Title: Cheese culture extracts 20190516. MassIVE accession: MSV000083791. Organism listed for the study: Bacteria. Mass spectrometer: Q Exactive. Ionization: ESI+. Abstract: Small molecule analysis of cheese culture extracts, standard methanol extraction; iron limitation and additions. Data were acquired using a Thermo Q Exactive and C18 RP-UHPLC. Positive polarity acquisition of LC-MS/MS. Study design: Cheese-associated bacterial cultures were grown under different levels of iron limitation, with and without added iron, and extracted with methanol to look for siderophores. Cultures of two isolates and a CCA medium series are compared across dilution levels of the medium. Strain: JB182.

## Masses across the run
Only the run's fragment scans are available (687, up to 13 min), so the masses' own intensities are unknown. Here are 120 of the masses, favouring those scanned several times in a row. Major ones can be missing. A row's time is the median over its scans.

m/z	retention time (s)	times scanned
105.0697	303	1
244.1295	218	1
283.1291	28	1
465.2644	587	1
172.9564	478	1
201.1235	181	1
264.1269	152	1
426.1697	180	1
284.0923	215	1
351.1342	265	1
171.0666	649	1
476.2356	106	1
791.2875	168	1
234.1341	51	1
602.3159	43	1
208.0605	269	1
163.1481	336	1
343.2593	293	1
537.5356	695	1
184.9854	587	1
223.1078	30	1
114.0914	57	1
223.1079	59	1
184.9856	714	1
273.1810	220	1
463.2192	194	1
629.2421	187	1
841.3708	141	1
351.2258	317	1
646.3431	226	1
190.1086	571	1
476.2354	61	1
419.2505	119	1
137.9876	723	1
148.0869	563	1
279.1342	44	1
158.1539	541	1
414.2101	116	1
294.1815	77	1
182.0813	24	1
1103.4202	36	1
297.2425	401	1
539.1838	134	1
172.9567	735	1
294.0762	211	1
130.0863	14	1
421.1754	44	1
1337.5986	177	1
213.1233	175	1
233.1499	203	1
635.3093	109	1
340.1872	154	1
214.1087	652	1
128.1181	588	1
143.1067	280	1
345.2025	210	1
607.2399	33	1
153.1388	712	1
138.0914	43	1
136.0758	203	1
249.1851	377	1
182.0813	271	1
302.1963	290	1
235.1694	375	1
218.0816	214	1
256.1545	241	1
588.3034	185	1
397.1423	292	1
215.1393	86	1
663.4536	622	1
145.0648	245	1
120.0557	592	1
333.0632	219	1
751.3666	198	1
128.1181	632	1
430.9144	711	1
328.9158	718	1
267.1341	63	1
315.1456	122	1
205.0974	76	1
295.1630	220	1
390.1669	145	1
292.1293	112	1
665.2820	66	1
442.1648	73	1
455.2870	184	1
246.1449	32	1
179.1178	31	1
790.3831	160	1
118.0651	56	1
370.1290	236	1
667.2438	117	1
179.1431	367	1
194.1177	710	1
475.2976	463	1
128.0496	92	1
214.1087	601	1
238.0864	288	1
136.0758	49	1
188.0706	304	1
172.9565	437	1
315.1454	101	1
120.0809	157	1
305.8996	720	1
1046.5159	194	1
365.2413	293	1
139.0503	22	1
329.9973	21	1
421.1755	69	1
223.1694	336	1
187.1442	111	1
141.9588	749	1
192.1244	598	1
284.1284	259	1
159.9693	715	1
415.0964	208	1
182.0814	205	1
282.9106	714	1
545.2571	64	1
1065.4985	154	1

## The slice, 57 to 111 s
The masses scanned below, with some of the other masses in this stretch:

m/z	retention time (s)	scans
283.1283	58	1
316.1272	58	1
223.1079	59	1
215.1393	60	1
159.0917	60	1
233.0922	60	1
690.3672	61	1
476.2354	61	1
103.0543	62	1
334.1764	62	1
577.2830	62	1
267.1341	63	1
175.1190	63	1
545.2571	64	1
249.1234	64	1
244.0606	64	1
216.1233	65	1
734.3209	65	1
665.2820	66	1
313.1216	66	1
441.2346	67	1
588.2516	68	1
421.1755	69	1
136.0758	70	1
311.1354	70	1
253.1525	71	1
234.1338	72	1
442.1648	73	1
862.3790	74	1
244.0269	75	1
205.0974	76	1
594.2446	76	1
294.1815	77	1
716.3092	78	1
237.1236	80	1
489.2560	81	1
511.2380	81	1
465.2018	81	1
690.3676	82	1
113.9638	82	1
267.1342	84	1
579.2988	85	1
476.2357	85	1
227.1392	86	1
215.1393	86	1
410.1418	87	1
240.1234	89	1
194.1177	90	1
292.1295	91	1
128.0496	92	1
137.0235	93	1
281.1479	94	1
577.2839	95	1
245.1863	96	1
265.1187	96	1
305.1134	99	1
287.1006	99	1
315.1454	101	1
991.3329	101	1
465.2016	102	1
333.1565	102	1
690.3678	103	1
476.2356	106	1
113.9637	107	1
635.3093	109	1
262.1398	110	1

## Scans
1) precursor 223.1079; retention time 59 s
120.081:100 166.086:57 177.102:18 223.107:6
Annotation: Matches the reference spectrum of Glycyl-L-phenylalanine. Formula C11H14N2O3, ion [M+H]+, structure NCC(=O)NC(Cc1ccccc1)C(=O)O.
Assigned peaks: 120.081 = C8H10N+ phenylalanine immonium; 166.086 = C9H12NO2+ (loss of C2H3NO); 177.102 = C10H13N2O+ (loss of CH2O2); 223.107 = C11H15N2O3+ precursor

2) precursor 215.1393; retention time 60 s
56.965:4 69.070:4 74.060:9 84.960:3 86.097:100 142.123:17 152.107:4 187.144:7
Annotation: Composition C10H19N2O3+; not identified further. Confidence 1.00.
Assigned peaks: 69.070 = C5H9+; 74.060 = C3H8NO+; 86.097 = C5H12N+; 142.123 = C8H16NO+ (loss of C2H3NO2); 152.107 = C9H14NO+ (loss of CH5NO2); 187.144 = C9H19N2O2+ (loss of CO)

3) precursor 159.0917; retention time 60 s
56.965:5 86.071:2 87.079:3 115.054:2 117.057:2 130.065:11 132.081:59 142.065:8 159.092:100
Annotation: Ion C10H11N2+, likely [M+H]+ of C10H10N2; structure open. Confidence 0.80.
Assigned peaks: 115.054 = C9H7+ (loss of CH4N2); 130.065 = C9H8N+ (loss of CH3N); 132.081 = C9H10N+ (loss of HCN); 142.065 = C10H8N+ (loss of NH3); 159.092 = C10H11N2+ precursor
Ranked candidates for C10H10N2 [M+H]+: 13% 1,2,3,4-tetrahydropyrrolo[2,3-b]indole, c1ccc2c3c([nH]c2c1)NCC3; 87% none of these

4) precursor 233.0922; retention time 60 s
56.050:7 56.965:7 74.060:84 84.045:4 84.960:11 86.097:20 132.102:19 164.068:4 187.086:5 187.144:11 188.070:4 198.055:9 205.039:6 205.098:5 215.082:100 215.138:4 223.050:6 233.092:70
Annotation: Ion C12H13N2O3+, likely [M+H]+ of C12H12N2O3; structure open. Confidence 0.88.
Assigned peaks: 56.050 = C3H6N+; 74.060 = C3H8NO+; 84.045 = C4H6NO+; 187.086 = C11H11N2O+ (loss of CH2O2); 188.070 = C11H10NO2+ (loss of CH3NO); 198.055 = C12H8NO2+ (loss of H2O + NH3); 205.098 = C11H13N2O2+ (loss of CO); 215.082 = C12H11N2O2+ (loss of H2O); 233.092 = C12H13N2O3+ precursor

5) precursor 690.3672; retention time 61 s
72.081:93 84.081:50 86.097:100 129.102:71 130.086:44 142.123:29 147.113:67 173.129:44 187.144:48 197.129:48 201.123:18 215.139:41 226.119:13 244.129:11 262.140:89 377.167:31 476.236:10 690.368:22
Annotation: Ion C29H52N7O12+, likely [M+H]+ of C29H51N7O12; structure open. Confidence 0.97.
Assigned peaks: 72.081 = C4H10N+; 84.081 = C5H10N+; 86.097 = C5H12N+; 129.102 = C6H13N2O+; 130.086 = C6H12NO2+; 142.123 = C8H16NO+; 147.113 = C6H15N2O2+; 173.129 = C8H17N2O2+; 187.144 = C9H19N2O2+; 197.129 = C10H17N2O2+; 201.123 = C9H17N2O3+; 215.139 = C10H19N2O3+; 226.119 = C10H16N3O3+; 244.129 = C10H18N3O4+; 262.140 = C10H20N3O5+; 377.167 = C14H25N4O8+; 476.236 = C19H34N5O9+; 690.368 = C29H52N7O12+ precursor

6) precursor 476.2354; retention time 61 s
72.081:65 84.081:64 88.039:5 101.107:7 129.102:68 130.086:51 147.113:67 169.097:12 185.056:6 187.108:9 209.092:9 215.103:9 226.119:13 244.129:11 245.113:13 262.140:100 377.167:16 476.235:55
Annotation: Ion C19H34N5O9+, likely [M+H]+ of C19H33N5O9; structure open. Confidence 1.00.
Assigned peaks: 72.081 = C4H10N+; 84.081 = C5H10N+; 88.039 = C3H6NO2+; 101.107 = C5H13N2+; 129.102 = C6H13N2O+; 130.086 = C6H12NO2+; 147.113 = C6H15N2O2+; 169.097 = C8H13N2O2+; 185.056 = C7H9N2O4+; 187.108 = C8H15N2O3+; 209.092 = C10H13N2O3+; 215.103 = C9H15N2O4+; 226.119 = C10H16N3O3+; 244.129 = C10H18N3O4+; 245.113 = C10H17N2O5+; 262.140 = C10H20N3O5+; 377.167 = C14H25N4O8+ (loss of C5H9NO); 476.235 = C19H34N5O9+ precursor
Ranked candidates for C19H33N5O9 [M+H]+: 19% CC(C)C(N)C(=O)NC(CC(=O)O)C(=O)NC(CC(=O)O)C(=O)NC(CCCCN)C(=O)O (in silico); 81% none of these

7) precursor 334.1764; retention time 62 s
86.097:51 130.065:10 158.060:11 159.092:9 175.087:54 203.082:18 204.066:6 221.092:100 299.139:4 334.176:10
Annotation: Ion C17H24N3O4+, likely [M+H]+ of C17H23N3O4; structure open. Confidence 0.97.
Assigned peaks: 86.097 = C5H12N+; 130.065 = C9H8N+; 158.060 = C10H8NO+; 159.092 = C10H11N2+; 175.087 = C10H11N2O+; 203.082 = C11H11N2O2+; 204.066 = C11H10NO3+; 221.092 = C11H13N2O3+; 334.176 = C17H24N3O4+ precursor
Ranked candidates for C17H23N3O4 [M+H]+: 11% CC(C)CC(N)C(=O)NC(CC1C(=O)Nc2ccccc21)C(=O)O (in silico); 89% none of these

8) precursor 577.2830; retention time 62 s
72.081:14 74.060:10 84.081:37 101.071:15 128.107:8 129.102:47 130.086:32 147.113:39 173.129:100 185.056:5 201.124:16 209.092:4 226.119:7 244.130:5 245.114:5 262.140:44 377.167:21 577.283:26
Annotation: Ion C23H41N6O11+, likely [M+H]+ of C23H40N6O11; structure open. Confidence 1.00. Class: Carboxylic acids and derivatives.
Assigned peaks: 72.081 = C4H10N+; 74.060 = C3H8NO+; 84.081 = C5H10N+; 101.071 = C4H9N2O+; 128.107 = C7H14NO+; 129.102 = C6H13N2O+; 130.086 = C6H12NO2+; 147.113 = C6H15N2O2+; 173.129 = C8H17N2O2+; 185.056 = C7H9N2O4+; 201.124 = C9H17N2O3+; 209.092 = C10H13N2O3+; 226.119 = C10H16N3O3+; 244.130 = C10H18N3O4+; 262.140 = C10H20N3O5+; 377.167 = C14H25N4O8+; 577.283 = C23H41N6O11+ precursor
Ranked candidates for C23H40N6O11 [M+H]+: 13% CC(C)C(NC(=O)C(N)C(C)O)C(=O)NC(CC(=O)O)C(=O)NC(CC(=O)O)C(=O)NC(CCCCN)C(=O)O (in silico); 87% none of these

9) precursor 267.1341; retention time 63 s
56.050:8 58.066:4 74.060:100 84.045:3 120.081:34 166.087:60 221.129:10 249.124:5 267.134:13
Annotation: C13H18N2O4, seen as [M+H]+. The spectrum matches H-Thr-Phe-OH, OC(=O)C(Cc1ccccc1)NC(=O)C(N)C(C)O (MSI level 2).
Assigned peaks: 56.050 = C3H6N+; 58.066 = C3H8N+; 74.060 = C3H8NO+; 84.045 = C4H6NO+; 120.081 = C8H10N+ phenylalanine immonium; 166.087 = C9H12NO2+; 221.129 = C12H17N2O2+ (loss of CH2O2); 249.124 = C13H17N2O3+ (loss of H2O); 267.134 = C13H19N2O4+ precursor

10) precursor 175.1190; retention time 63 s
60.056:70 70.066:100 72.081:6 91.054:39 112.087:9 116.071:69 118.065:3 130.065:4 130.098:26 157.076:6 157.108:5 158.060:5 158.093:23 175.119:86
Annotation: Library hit: Arginine; C6H14N4O2; [M+H]+; N=C(N)NCCCC(N)C(=O)O.
Assigned peaks: 70.066 = C4H8N+; 72.081 = C4H10N+; 112.087 = C5H10N3+ (loss of CH5NO2); 116.071 = C5H10NO2+ (loss of CH5N3); 130.098 = C5H12N3O+ (loss of CH3NO); 157.108 = C6H13N4O+ (loss of H2O); 158.093 = C6H12N3O2+ (loss of NH3); 175.119 = C6H15N4O2+ precursor

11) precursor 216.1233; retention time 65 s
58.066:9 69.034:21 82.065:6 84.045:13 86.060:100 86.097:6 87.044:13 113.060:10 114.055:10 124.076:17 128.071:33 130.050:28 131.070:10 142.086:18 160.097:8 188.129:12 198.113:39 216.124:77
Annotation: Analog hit: pantothenic acid | CC(C)(CO)C(O)C(O)=NCCC(=O)O | [M+H-H2O]+ | delta +14.0157 | +CH2. (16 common, 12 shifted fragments) That gives C10H18NO4+. The link is tentative.
Assigned peaks: 69.034 = C4H5O+; 84.045 = C4H6NO+; 86.060 = C4H8NO+; 86.097 = C5H12N+; 87.044 = C4H7O2+; 113.060 = C6H9O2+; 114.055 = C5H8NO2+; 124.076 = C7H10NO+ (loss of C3H8O3); 130.050 = C5H8NO3+ (loss of C5H10O); 131.070 = C6H11O3+ (loss of C4H7NO); 142.086 = C7H12NO2+ (loss of C3H6O2); 160.097 = C7H14NO3+ (loss of C3H4O); 188.129 = C9H18NO3+ (loss of CO); 198.113 = C10H16NO3+ (loss of H2O); 216.124 = C10H18NO4+ precursor

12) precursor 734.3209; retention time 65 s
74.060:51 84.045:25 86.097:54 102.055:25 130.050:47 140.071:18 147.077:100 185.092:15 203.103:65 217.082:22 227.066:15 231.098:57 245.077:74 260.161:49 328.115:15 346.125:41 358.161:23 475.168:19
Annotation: Ion C29H48N7O15+, likely [M+H]+ of C29H47N7O15; structure open. Confidence 0.98.
Assigned peaks: 74.060 = C3H8NO+; 84.045 = C4H6NO+; 86.097 = C5H12N+; 102.055 = C4H8NO2+; 130.050 = C5H8NO3+; 140.071 = C7H10NO2+; 147.077 = C5H11N2O3+; 185.092 = C8H13N2O3+; 203.103 = C8H15N2O4+; 217.082 = C8H13N2O5+; 227.066 = C9H11N2O5+; 231.098 = C9H15N2O5+; 245.077 = C9H13N2O6+; 260.161 = C11H22N3O4+; 358.161 = C15H24N3O7+; 475.168 = C18H27N4O11+

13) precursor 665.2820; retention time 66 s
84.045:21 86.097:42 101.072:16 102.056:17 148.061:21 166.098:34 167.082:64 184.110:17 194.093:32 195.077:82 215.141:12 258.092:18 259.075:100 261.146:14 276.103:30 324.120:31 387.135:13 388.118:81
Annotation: Fragments with one fitting formula: 167.082 C8H11N2O2+, 166.098 C8H12N3O+, 148.061 C5H10NO4+, 101.072 C4H9N2O+, 86.097 C5H12N+, 84.045 C4H6NO+. Ranked ion formulas (unconfirmed): C34H41N4O10+ 0.08.

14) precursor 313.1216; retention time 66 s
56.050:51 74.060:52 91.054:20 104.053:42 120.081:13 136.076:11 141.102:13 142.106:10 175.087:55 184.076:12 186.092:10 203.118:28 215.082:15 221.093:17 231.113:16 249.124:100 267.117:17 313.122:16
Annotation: Ion C14H21N2O4S+, likely [M+H]+ of C14H20N2O4S; structure open. Confidence 0.97.
Assigned peaks: 56.050 = C3H6N+; 74.060 = C3H8NO+; 91.054 = C7H7+; 104.053 = C4H10NS+; 120.081 = C8H10N+; 136.076 = C8H10NO+; 141.102 = C7H13N2O+; 175.087 = C10H11N2O+; 184.076 = C12H10NO+; 186.092 = C12H12NO+; 203.118 = C12H15N2O+; 215.082 = C12H11N2O2+; 221.093 = C11H13N2O3+ (loss of C3H8OS); 231.113 = C13H15N2O2+; 249.124 = C13H17N2O3+ (loss of CH4OS); 267.117 = C13H19N2O2S+ (loss of CH2O2); 313.122 = C14H21N2O4S+ precursor
Ranked candidates for C14H20N2O4S [M+H]+: 22% CS(=O)CCC(N)C(=O)NC(Cc1ccccc1)C(=O)O (in silico); 78% none of these

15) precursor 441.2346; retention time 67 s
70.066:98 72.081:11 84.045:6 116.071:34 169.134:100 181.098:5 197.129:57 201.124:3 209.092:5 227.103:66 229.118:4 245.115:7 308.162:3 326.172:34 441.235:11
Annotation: Ion C20H33N4O7+, likely [M+H]+ of C20H32N4O7; structure open. Confidence 0.98.
Assigned peaks: 70.066 = C4H8N+; 72.081 = C4H10N+; 84.045 = C4H6NO+; 116.071 = C5H10NO2+; 169.134 = C9H17N2O+; 181.098 = C9H13N2O2+; 197.129 = C10H17N2O2+; 209.092 = C10H13N2O3+; 227.103 = C10H15N2O4+; 229.118 = C10H17N2O4+; 326.172 = C15H24N3O5+; 441.235 = C20H33N4O7+ precursor
Ranked candidates for C20H32N4O7 [M+H]+: 22% CC(C)C(NC(=O)C1CCCN1)C(=O)NC(CCC(=O)O)C(=O)N1CCCC1C(=O)O (in silico); 78% none of these

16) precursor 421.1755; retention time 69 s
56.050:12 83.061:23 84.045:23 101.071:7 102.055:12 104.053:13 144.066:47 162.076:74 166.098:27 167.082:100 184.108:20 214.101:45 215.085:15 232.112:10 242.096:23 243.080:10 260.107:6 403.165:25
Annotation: Ion C16H29N4O7S+, likely [M+H]+ of C16H28N4O7S; structure open. Confidence 1.00.
Assigned peaks: 56.050 = C3H6N+; 83.061 = C4H7N2+; 84.045 = C4H6NO+; 101.071 = C4H9N2O+; 102.055 = C4H8NO2+; 104.053 = C4H10NS+; 144.066 = C6H10NO3+; 162.076 = C6H12NO4+; 166.098 = C8H12N3O+; 167.082 = C8H11N2O2+; 184.108 = C8H14N3O2+; 214.101 = C9H16N3OS+; 215.085 = C9H15N2O2S+; 232.112 = C9H18N3O2S+; 242.096 = C10H16N3O2S+; 243.080 = C10H15N2O3S+; 260.107 = C10H18N3O3S+; 403.165 = C16H27N4O6S+ (loss of H2O)
Ranked candidates for C16H28N4O7S [M+H]+: 19% COC(=O)C(CCC(=O)O)NC(=O)C(CCSC)NC(=O)C(N)CCC(N)=O (in silico); 81% none of these

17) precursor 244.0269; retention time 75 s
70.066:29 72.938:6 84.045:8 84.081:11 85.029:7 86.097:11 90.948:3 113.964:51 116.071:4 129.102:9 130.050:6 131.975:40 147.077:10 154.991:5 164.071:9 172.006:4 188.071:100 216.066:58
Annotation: Fragments with one fitting formula: 130.050 C5H8NO3+, 85.029 C4H5O2+, 84.045 C4H6NO+, 70.066 C4H8N+.

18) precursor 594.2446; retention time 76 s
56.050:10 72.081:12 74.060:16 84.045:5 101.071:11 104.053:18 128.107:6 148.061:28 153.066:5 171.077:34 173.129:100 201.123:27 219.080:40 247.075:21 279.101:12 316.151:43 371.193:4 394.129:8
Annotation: Ion C23H40N5O11S+, likely [M+H]+ of C23H39N5O11S; structure open. Confidence 0.76.
Assigned peaks: 56.050 = C3H6N+; 72.081 = C4H10N+; 74.060 = C3H8NO+; 84.045 = C4H6NO+; 101.071 = C4H9N2O+; 104.053 = C4H10NS+; 128.107 = C7H14NO+; 148.061 = C5H10NO4+; 153.066 = C7H9N2O2+; 171.077 = C7H11N2O3+; 173.129 = C8H17N2O2+; 201.123 = C9H17N2O3+; 316.151 = C13H22N3O6+; 371.193 = C16H27N4O6+; 394.129 = C14H24N3O8S+

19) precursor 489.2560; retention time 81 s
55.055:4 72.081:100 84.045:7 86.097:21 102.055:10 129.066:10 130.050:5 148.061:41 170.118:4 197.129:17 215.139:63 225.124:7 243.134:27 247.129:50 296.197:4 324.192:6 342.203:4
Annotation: Ion C21H37N4O9+, likely [M+H]+ of C21H36N4O9; structure open. Confidence 1.00. Class: Polypeptides.
Assigned peaks: 72.081 = C4H10N+; 84.045 = C4H6NO+; 86.097 = C5H12N+; 102.055 = C4H8NO2+; 129.066 = C5H9N2O2+; 130.050 = C5H8NO3+; 148.061 = C5H10NO4+; 170.118 = C9H16NO2+; 197.129 = C10H17N2O2+; 215.139 = C10H19N2O3+; 225.124 = C11H17N2O3+; 243.134 = C11H19N2O4+; 247.129 = C10H19N2O5+; 324.192 = C16H26N3O4+; 342.203 = C16H28N3O5+
Ranked candidates for C21H36N4O9 [M+H]+: 6% CC(C)CC(NC(=O)C(N)CCC(=O)O)C(=O)NC(C(=O)NC(CCC(=O)O)C(=O)O)C(C)C (in silico); 4% CCC(C)C(NC(=O)C(N)CCC(=O)O)C(=O)NC(C(=O)NC(CCC(=O)O)C(=O)O)C(C)C (in silico); 90% none of these

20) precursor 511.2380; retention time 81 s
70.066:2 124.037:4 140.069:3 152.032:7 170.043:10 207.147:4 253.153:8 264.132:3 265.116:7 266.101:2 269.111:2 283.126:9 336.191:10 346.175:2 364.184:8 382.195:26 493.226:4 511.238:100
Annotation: Appears at about the same time as scan 19, and together they fit one molecule, C21H36N4O9, as [M+H]+ there and [M+Na]+ here. The ion is then C21H36N4NaO9+.
Assigned peaks: 70.066 = C4H8N+; 124.037 = C4H7NNaO2+; 140.069 = C5H11NNaO2+; 152.032 = C5H7NNaO3+; 170.043 = C5H9NNaO4+; 207.147 = C10H20N2NaO+; 253.153 = C11H22N2NaO3+; 264.132 = C11H19N3NaO3+; 265.116 = C11H18N2NaO4+; 266.101 = C11H17NNaO5+; 269.111 = C10H18N2NaO5+; 283.126 = C11H20N2NaO5+; 336.191 = C15H27N3NaO4+; 346.175 = C16H25N3NaO4+; 364.184 = C16H27N3NaO5+; 382.195 = C16H29N3NaO6+; 511.238 = C21H36N4NaO9+ precursor
Ranked candidates for C21H36N4O9 [M+Na]+: 13% CC(C)CC(NC(=O)C(N)CCC(=O)O)C(=O)NC(C(=O)NC(CCC(=O)O)C(=O)O)C(C)C (in silico); 4% CCC(C)C(NC(=O)C(N)CCC(=O)O)C(=O)NC(C(=O)NC(CCC(=O)O)C(=O)O)C(C)C (in silico); 83% none of these

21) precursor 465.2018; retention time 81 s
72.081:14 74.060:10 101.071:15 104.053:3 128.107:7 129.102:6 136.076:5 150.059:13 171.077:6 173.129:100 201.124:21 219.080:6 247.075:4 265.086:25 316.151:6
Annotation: Ion C18H33N4O8S+, likely [M+H]+ of C18H32N4O8S; structure open. Confidence 0.94.
Assigned peaks: 72.081 = C4H10N+; 74.060 = C3H8NO+; 101.071 = C4H9N2O+; 128.107 = C7H14NO+; 129.102 = C6H13N2O+; 136.076 = C8H10NO+; 150.059 = C5H12NO2S+; 171.077 = C7H11N2O3+; 173.129 = C8H17N2O2+; 201.124 = C9H17N2O3+; 265.086 = C9H17N2O5S+; 316.151 = C13H22N3O6+
Ranked candidates for C18H32N4O8S [M+H]+: 6% CSCCC(NC(=O)C(CC(=O)O)NC(=O)C(NC(=O)C(N)C(C)O)C(C)C)C(=O)O (in silico); 5% CSCCC(NC(=O)CC(NC(=O)C(NC(=O)C(N)C(C)O)C(C)C)C(=O)O)C(=O)O (in silico); 89% none of these

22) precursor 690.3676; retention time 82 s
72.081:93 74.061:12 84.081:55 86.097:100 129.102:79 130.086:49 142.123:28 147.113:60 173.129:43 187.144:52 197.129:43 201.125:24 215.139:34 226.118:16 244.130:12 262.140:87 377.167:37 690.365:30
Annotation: Ion C29H52N7O12+, likely [M+H]+ of C29H51N7O12; structure open. Confidence 0.96.
Assigned peaks: 72.081 = C4H10N+; 74.061 = C3H8NO+; 84.081 = C5H10N+; 86.097 = C5H12N+; 129.102 = C6H13N2O+; 130.086 = C6H12NO2+; 142.123 = C8H16NO+; 147.113 = C6H15N2O2+; 173.129 = C8H17N2O2+; 187.144 = C9H19N2O2+; 197.129 = C10H17N2O2+; 215.139 = C10H19N2O3+; 226.118 = C10H16N3O3+; 262.140 = C10H20N3O5+; 690.365 = C29H52N7O12+ precursor

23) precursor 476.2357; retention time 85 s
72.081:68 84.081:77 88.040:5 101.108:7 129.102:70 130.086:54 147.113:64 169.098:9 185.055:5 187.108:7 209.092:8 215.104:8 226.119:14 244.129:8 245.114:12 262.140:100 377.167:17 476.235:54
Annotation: Ion C19H34N5O9+, likely [M+H]+ of C19H33N5O9; structure open. Confidence 1.00.
Assigned peaks: 72.081 = C4H10N+; 84.081 = C5H10N+; 88.040 = C3H6NO2+; 101.108 = C5H13N2+; 129.102 = C6H13N2O+; 130.086 = C6H12NO2+; 147.113 = C6H15N2O2+; 169.098 = C8H13N2O2+; 185.055 = C7H9N2O4+; 187.108 = C8H15N2O3+; 209.092 = C10H13N2O3+; 215.104 = C9H15N2O4+; 226.119 = C10H16N3O3+; 244.129 = C10H18N3O4+; 245.114 = C10H17N2O5+; 262.140 = C10H20N3O5+; 377.167 = C14H25N4O8+ (loss of C5H9NO); 476.235 = C19H34N5O9+ precursor
Ranked candidates for C19H33N5O9 [M+H]+: 19% CC(C)C(N)C(=O)NC(CC(=O)O)C(=O)NC(CC(=O)O)C(=O)NC(CCCCN)C(=O)O (in silico); 81% none of these

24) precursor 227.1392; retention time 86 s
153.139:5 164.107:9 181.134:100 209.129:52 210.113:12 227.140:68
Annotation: Ion C11H19N2O3+, likely [M+H]+ of C11H18N2O3; structure open. Confidence 0.96.
Assigned peaks: 153.139 = C9H17N2+ (loss of C2H2O3); 164.107 = C10H14NO+ (loss of CH5NO2); 181.134 = C10H17N2O+ (loss of CH2O2); 209.129 = C11H17N2O2+ (loss of H2O); 210.113 = C11H16NO3+ (loss of NH3); 227.140 = C11H19N2O3+ precursor

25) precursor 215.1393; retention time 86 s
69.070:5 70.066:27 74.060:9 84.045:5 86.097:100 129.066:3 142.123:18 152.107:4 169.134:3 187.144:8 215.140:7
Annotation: Composition C10H19N2O3+; not identified further. Confidence 1.00.
Assigned peaks: 69.070 = C5H9+; 70.066 = C4H8N+; 74.060 = C3H8NO+; 84.045 = C4H6NO+; 86.097 = C5H12N+; 142.123 = C8H16NO+ (loss of C2H3NO2); 152.107 = C9H14NO+ (loss of CH5NO2); 187.144 = C9H19N2O2+ (loss of CO); 215.140 = C10H19N2O3+ precursor
Ranked candidates for C10H18N2O3 [M+H]+: 12% 3-butan-2-yl-6-(1-hydroxyethyl)piperazine-2,5-dione, CCC(C)C1NC(=O)C(C(C)O)NC1=O (in silico); 4% CC(C)CC1NC(=O)C(C(C)O)NC1=O; 84% none of these

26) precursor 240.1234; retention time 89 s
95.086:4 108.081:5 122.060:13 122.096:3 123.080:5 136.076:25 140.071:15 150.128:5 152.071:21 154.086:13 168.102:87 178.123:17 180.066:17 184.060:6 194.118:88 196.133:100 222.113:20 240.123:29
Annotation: Composition C12H18NO4+; not identified further. Confidence 0.99.
Assigned peaks: 95.086 = C7H11+; 108.081 = C7H10N+; 122.060 = C7H8NO+; 123.080 = C8H11O+; 136.076 = C8H10NO+; 140.071 = C7H10NO2+; 150.128 = C10H16N+ (loss of C2H2O4); 152.071 = C8H10NO2+ (loss of C4H8O2); 154.086 = C8H12NO2+ (loss of C4H6O2); 168.102 = C9H14NO2+ (loss of C3H4O2); 178.123 = C11H16NO+ (loss of CH2O3); 180.066 = C9H10NO3+ (loss of C3H8O); 184.060 = C8H10NO4+ (loss of C4H8); 194.118 = C11H16NO2+ (loss of CH2O2); 196.133 = C11H18NO2+ (loss of CO2); 222.113 = C12H16NO3+ (loss of H2O); 240.123 = C12H18NO4+ precursor

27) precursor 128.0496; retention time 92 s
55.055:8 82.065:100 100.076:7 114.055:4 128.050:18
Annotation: Composition C9H6N+; not identified further. Another ion of the same compound would help confirm this. Some main peaks are unassigned, so the spectrum may be mixed.

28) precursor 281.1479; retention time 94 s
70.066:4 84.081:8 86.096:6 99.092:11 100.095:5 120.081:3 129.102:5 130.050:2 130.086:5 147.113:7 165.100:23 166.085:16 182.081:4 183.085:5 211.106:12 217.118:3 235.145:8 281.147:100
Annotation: Fragments with one fitting formula: 147.113 C6H15N2O2+, 130.086 C6H12NO2+, 130.050 C5H8NO3+, 129.102 C6H13N2O+, 120.081 C8H10N+, 99.092 C5H11N2+, 86.096 C5H12N+, 84.081 C5H10N+, 70.066 C4H8N+.

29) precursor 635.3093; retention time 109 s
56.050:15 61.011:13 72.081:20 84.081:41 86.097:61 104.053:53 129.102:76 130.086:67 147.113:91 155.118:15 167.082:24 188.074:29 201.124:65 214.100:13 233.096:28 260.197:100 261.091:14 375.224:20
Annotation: Ion formula probably C34H43N4O8+. This spectrum alone may not be enough to confirm it. Confidence 0.59.
Assigned peaks: 56.050 = C3H6N+; 72.081 = C4H10N+; 84.081 = C5H10N+; 86.097 = C5H12N+; 129.102 = C6H13N2O+; 130.086 = C6H12NO2+; 147.113 = C6H15N2O2+; 155.118 = C8H15N2O+; 167.082 = C8H11N2O2+; 201.124 = C9H17N2O3+; 233.096 = C17H13O+; 260.197 = C12H26N3O3+; 261.091 = C18H13O2+; 375.224 = C16H31N4O6+

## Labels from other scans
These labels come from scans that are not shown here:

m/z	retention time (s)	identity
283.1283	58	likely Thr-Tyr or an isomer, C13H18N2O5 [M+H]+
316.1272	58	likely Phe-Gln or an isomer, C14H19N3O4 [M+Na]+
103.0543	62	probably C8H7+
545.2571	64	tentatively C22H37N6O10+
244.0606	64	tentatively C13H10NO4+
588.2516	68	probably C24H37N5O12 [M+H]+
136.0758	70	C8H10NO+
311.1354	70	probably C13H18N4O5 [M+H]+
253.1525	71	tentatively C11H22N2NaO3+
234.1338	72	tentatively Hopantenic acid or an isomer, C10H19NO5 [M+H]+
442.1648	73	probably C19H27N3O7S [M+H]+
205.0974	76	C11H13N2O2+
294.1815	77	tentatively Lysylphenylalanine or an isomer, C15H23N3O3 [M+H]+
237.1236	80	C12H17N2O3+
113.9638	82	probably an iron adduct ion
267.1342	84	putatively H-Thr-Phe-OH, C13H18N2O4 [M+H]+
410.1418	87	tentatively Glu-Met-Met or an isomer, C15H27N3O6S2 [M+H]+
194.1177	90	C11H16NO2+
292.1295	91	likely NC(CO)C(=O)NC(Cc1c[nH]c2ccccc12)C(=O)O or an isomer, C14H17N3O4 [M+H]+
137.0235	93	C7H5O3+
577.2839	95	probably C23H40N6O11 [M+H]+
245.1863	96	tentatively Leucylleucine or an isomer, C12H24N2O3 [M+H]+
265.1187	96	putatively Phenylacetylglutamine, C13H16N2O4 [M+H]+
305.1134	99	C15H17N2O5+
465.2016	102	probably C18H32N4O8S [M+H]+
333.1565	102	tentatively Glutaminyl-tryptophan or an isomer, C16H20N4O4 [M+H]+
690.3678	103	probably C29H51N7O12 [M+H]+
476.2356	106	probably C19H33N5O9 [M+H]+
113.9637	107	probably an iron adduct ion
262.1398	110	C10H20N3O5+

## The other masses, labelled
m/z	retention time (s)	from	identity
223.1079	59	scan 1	putatively Glycyl-L-phenylalanine, C11H14N2O3 [M+H]+
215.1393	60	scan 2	C10H19N2O3+
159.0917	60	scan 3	probably C10H10N2 [M+H]+
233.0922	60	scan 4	probably C12H12N2O3 [M+H]+
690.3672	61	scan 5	probably C29H51N7O12 [M+H]+
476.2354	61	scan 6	probably C19H33N5O9 [M+H]+
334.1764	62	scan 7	probably C17H23N3O4 [M+H]+
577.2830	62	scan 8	probably C23H40N6O11 [M+H]+
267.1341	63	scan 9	putatively H-Thr-Phe-OH, C13H18N2O4 [M+H]+
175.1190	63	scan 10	putatively Arginine, C6H14N4O2 [M+H]+
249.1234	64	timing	probably [M+H-H2O]+ of the molecule that gives 267.1341 (putatively H-Thr-Phe-OH)
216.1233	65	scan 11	C10H18NO4+
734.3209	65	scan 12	probably C29H47N7O15 [M+H]+
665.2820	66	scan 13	not assigned
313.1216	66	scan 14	probably C14H20N2O4S [M+H]+
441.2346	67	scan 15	probably C20H32N4O7 [M+H]+
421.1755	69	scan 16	probably C16H28N4O7S [M+H]+
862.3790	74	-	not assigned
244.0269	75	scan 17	not assigned
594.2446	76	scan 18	probably C23H39N5O11S [M+H]+
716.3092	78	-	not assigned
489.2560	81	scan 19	probably C21H36N4O9 [M+H]+
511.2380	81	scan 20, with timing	probably [M+Na]+ of the molecule that gives 489.2560 (C21H36N4O9)
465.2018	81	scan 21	probably C18H32N4O8S [M+H]+
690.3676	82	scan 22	probably C29H51N7O12 [M+H]+
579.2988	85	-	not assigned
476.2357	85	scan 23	probably C19H33N5O9 [M+H]+
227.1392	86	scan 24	probably C11H18N2O3 [M+H]+
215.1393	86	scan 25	C10H19N2O3+
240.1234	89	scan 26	C12H18NO4+
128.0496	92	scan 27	probably C9H6N+ (the spectrum may be mixed)
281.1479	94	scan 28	not assigned
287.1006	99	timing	probably [M+Na]+ of the molecule that gives 265.1187 (putatively Phenylacetylglutamine)
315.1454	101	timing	probably [M+H-H2O]+ of the molecule that gives 333.1565 (tentatively Glutaminyl-tryptophan or an isomer)
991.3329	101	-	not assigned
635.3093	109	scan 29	tentatively C34H43N4O8+

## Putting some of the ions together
- At 63 s, 2 masses probably come from one molecule, putatively H-Thr-Phe-OH (C13H18N2O4): 267.1341 [M+H]+ and 249.1234 [M+H-H2O]+.
- At 81 s, 2 masses probably come from one molecule, C21H36N4O9: 489.2560 [M+H]+ and 511.2380 [M+Na]+.
- At 96 s, 2 masses probably come from one molecule, putatively Phenylacetylglutamine (C13H16N2O4): 265.1187 [M+H]+ and 287.1006 [M+Na]+.
- At 102 s, 2 masses probably come from one molecule, tentatively Glutaminyl-tryptophan or an isomer (C16H20N4O4): 333.1565 [M+H]+ and 315.1454 [M+H-H2O]+.